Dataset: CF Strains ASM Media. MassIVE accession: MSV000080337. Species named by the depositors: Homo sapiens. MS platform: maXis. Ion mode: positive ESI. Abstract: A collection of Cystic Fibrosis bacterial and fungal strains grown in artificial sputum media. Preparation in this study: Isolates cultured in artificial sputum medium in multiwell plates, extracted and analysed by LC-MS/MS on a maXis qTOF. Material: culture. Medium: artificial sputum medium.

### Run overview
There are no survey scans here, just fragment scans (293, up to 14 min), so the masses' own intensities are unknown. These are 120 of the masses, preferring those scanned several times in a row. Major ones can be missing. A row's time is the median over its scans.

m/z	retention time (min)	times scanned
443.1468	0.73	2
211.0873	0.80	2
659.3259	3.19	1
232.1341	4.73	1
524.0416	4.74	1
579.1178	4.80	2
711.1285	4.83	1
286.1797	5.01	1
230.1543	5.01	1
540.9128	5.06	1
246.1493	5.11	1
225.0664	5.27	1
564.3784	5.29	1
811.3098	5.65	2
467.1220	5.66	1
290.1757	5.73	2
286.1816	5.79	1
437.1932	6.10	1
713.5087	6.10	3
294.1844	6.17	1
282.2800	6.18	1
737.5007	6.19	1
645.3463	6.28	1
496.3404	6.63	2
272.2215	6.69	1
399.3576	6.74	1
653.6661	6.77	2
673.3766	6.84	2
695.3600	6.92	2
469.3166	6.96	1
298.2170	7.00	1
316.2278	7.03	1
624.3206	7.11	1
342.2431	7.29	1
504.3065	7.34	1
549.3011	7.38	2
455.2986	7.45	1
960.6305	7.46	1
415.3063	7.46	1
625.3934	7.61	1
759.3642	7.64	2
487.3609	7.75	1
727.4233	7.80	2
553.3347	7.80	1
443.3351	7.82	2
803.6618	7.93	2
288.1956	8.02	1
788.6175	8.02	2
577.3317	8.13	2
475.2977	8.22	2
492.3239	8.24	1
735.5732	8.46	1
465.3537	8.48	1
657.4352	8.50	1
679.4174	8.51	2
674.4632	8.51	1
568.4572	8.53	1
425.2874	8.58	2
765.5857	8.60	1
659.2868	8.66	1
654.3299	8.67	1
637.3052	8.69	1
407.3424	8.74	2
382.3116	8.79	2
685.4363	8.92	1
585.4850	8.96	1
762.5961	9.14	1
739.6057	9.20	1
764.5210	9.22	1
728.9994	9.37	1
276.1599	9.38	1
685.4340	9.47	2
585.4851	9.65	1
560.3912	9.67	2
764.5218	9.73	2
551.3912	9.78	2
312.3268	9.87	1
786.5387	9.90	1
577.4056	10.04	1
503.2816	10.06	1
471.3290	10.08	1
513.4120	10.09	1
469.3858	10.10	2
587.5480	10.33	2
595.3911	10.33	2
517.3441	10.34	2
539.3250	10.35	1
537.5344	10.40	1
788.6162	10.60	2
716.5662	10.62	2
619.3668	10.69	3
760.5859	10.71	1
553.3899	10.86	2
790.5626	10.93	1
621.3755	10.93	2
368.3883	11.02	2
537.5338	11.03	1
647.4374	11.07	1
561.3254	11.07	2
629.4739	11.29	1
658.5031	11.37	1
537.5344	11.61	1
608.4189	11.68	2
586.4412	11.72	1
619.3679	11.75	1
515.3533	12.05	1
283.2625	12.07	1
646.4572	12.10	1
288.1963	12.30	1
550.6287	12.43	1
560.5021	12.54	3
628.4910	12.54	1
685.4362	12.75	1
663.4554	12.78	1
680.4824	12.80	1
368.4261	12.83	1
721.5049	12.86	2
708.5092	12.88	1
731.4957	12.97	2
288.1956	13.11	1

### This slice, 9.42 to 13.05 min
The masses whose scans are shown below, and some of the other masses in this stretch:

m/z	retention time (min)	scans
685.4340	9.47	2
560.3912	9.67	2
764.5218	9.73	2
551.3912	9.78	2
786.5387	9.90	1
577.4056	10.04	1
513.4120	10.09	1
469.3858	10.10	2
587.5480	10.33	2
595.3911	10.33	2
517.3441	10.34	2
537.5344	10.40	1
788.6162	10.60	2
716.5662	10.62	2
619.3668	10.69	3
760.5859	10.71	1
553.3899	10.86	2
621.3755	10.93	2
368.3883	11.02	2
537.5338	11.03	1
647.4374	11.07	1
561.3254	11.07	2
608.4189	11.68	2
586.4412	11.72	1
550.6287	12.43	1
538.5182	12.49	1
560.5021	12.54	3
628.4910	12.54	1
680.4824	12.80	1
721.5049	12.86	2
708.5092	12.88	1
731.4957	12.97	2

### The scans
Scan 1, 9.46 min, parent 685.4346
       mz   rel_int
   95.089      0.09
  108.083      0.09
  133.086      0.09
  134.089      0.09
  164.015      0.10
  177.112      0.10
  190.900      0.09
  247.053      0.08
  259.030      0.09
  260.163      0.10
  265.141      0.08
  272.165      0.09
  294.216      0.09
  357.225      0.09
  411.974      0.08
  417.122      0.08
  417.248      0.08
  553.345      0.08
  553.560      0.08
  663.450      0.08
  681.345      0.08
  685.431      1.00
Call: Ion formula probably C42H63NaO4P+. Another ion of the same compound would help confirm this.

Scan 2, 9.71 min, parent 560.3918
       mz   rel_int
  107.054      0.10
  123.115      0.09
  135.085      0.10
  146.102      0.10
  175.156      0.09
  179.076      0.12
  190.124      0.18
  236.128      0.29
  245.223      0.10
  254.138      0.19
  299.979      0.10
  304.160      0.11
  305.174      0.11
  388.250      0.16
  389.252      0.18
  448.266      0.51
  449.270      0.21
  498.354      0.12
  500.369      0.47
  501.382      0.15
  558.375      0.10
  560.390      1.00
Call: C31H55NNaO6+; most likely C31H55NO6 as [M+Na]+. No structure assigned. A better scan would help confirm this. Estimated probability 0.78.
Assigned peaks: 190.124 C12H16NO+; 236.128 C13H18NO3+; 448.266 C23H39NNaO6+; 500.369 C29H51NNaO4+; 560.390 C31H55NNaO6+ (precursor)

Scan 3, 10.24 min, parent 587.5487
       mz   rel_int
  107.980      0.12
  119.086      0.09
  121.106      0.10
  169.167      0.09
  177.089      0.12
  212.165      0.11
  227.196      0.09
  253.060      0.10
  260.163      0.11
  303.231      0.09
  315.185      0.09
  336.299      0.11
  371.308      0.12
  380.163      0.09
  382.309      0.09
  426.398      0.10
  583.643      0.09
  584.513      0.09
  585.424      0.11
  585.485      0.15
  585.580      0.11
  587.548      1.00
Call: Ion formula probably C36H72N2NaO2+. Another ion of the same compound would help confirm this.

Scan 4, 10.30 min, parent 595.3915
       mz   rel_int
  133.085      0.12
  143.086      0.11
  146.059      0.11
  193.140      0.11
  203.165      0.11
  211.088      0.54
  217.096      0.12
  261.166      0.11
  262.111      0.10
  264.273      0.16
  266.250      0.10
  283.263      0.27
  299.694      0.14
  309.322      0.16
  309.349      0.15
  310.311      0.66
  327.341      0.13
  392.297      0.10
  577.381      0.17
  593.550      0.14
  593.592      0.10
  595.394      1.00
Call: Tentative formulas, best first: C39H51N2O3+ 0.42. Neutral losses: H2O to 577.381. Small ions: 143.086 C11H11+.

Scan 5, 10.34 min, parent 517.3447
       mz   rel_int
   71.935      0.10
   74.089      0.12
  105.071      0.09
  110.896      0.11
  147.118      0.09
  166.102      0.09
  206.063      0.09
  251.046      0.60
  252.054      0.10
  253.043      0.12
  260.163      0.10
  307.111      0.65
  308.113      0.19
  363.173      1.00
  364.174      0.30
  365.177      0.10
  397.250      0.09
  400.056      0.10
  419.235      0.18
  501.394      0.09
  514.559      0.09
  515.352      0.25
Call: C31H50O4P+; most likely C31H49O4P as [M+H]+. No structure assigned. A better scan would help confirm this. Estimated probability 0.88.
Assigned peaks: 147.118 C11H15+; 251.046 C12H12O4P+; 307.111 C16H20O4P+; 363.173 C20H28O4P+; 397.250 C22H38O4P+; 419.235 C24H36O4P+
Chance of each structure for C31H49O4P [M+H]+: CC(C)OP(=O)(Oc1ccc(C(C)(C)C)cc1C(C)(C)C)Oc1ccc(C(C)(C)C)cc1C(C)(C)C (in silico) 0.13; CCCOP(=O)(Oc1ccc(C(C)(C)C)cc1C(C)(C)C)Oc1ccc(C(C)(C)C)cc1C(C)(C)C (in silico) 0.06; other 0.81

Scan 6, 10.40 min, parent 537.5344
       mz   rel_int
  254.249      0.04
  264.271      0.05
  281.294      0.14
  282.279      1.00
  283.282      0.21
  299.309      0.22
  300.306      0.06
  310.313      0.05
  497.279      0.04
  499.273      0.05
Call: C34H69N2O2+; most likely C34H68N2O2 as [M+H]+. No structure assigned. A better scan would help confirm this. Estimated probability 0.72.
Assigned peaks: 254.249 C16H32NO+; 281.294 C18H37N2+; 282.279 C18H36NO+
Chance of each structure for C34H68N2O2 [M+H]+: N-[2-(hexadecanoylamino)ethyl]hexadecanamide, CCCCCCCCCCCCCCCC(=O)NCCNC(=O)CCCCCCCCCCCCCCC 0.21; 2-hexyl-N-[2-(2-hexyldecanoylamino)ethyl]decanamide, CCCCCCCCC(CCCCCC)C(=O)NCCNC(=O)C(CCCCCC)CCCCCCCC 0.03; other 0.76

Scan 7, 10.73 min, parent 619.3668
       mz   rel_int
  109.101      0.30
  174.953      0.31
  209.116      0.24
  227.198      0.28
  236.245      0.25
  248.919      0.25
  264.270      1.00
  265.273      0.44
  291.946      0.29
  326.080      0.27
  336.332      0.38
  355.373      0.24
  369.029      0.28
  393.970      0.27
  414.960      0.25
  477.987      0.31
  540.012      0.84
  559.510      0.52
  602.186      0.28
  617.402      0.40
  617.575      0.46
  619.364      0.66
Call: Not annotated.

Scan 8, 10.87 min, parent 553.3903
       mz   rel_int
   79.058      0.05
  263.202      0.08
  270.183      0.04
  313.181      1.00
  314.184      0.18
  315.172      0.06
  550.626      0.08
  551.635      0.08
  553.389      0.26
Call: Ion formula probably C30H58NaO5S+. A better scan would help confirm this. Estimated probability 0.69.
Chance of each structure for C30H58O5S [M+Na]+: Didodecyl 3,3'-sulphinylbispropionate, CCCCCCCCCCCCOC(=O)CC[S+]([O-])CCC(=O)OCCCCCCCCCCCC 0.24; other 0.76

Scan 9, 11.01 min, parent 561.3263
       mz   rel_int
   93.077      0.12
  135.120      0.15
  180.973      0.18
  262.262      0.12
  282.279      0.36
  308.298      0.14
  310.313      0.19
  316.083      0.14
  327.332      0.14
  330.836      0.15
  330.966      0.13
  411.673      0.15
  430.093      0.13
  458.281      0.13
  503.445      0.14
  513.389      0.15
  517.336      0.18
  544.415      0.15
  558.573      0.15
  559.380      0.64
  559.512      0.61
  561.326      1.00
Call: Neutral losses: CO2 to 517.336.

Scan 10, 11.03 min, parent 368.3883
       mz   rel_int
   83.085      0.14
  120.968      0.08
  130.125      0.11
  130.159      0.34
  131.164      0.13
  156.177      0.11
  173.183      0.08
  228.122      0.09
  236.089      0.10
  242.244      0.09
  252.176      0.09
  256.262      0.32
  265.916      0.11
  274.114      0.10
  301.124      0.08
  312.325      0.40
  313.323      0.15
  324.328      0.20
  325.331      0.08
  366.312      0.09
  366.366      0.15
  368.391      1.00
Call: Ion formula probably C24H50NO+.

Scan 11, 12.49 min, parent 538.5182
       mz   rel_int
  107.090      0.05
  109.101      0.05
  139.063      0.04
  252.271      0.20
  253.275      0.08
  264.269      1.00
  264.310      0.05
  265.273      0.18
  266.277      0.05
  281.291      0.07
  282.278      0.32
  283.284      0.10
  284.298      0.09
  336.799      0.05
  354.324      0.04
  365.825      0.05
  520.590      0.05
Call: ceramide; Cer 18:1;O2/16:0; C34H67NO3; [M+H]+.
Assigned peaks: 109.101 C8H13+; 264.269 C18H34N+; 282.278 C18H36NO+

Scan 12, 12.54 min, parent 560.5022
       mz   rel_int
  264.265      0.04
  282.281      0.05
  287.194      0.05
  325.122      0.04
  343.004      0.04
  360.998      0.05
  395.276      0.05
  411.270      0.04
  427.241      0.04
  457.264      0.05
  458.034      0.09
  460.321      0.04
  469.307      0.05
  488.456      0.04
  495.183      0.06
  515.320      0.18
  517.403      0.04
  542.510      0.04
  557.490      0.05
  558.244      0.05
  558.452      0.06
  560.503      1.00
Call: Elutes with scan 11, and together they fit one molecule, C34H67NO3, as [M+H]+ there and [M+Na]+ here. That would make the ion C34H67NNaO3+.

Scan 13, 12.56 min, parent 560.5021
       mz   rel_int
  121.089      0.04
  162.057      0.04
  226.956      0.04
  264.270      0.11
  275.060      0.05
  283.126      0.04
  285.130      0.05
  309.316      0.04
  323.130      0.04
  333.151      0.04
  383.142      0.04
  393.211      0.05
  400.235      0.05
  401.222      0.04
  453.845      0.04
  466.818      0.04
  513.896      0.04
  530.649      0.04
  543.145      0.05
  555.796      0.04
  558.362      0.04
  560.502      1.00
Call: Elutes with scan 11, and the two masses fit one molecule, C34H67NO3, as [M+H]+ there and [M+Na]+ here. The ion is then C34H67NNaO3+.

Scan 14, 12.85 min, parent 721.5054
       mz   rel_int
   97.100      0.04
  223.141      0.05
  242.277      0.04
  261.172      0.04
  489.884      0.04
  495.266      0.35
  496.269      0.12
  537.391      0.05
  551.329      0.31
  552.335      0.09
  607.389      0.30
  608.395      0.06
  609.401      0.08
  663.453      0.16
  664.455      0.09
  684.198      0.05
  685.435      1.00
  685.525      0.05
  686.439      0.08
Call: Ion formula probably C44H70N2O4P+. Another ion of the same compound would help confirm this. Estimated probability 0.77.
Assigned peaks: 97.100 C7H13+; 495.266 C30H40O4P+; 551.329 C34H48O4P+; 607.389 C38H56O4P+; 663.453 C42H64O4P+

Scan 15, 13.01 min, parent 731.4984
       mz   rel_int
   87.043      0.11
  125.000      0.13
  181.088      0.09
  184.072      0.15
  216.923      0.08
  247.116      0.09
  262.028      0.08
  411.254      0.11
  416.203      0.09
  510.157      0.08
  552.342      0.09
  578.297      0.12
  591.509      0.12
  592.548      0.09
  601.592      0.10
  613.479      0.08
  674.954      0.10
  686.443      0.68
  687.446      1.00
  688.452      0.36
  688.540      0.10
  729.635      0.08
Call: Neutral losses: C2H7N to 686.443. Small ions: 87.043 C4H7O2+.

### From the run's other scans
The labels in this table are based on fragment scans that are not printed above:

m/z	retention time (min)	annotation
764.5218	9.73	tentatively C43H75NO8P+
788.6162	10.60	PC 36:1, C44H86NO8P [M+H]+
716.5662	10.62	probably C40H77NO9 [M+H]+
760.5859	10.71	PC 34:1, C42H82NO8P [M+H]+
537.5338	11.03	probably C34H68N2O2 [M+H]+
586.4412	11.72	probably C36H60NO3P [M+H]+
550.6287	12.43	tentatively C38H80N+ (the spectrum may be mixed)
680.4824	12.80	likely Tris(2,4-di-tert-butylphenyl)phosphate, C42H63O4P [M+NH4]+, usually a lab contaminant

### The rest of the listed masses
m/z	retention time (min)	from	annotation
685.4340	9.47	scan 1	tentatively C42H63NaO4P+
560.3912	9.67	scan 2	probably C31H55NO6 [M+Na]+
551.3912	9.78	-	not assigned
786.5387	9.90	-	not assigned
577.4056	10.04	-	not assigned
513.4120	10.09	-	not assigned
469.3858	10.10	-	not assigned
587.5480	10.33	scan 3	tentatively C36H72N2NaO2+
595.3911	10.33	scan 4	not assigned
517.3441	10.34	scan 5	probably C31H49O4P [M+H]+
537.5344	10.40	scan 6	probably C34H68N2O2 [M+H]+
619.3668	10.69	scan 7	not assigned
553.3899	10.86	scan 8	tentatively C30H58NaO5S+
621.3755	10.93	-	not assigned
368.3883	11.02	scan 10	tentatively C24H50NO+
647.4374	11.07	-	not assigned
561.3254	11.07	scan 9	not assigned
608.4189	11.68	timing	probably [M+Na]+ of the molecule that gives 586.4412 (C36H60NO3P)
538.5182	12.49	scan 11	Cer 18:1;O2/16:0, C34H67NO3 [M+H]+
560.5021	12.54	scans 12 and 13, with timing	probably [M+Na]+ of the molecule that gives 538.5182 (Cer 18:1;O2/16:0)
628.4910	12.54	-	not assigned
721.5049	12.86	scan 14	tentatively C44H70N2O4P+
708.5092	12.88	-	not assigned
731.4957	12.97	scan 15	not assigned

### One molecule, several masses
- At 11.72 min, 2 masses probably come from one molecule, C36H60NO3P: 586.4412 [M+H]+ and 608.4189 [M+Na]+.
- At 12.49 min, 2 masses probably come from one molecule, Cer 18:1;O2/16:0 (C34H67NO3): 538.5182 [M+H]+ and 560.5021 [M+Na]+.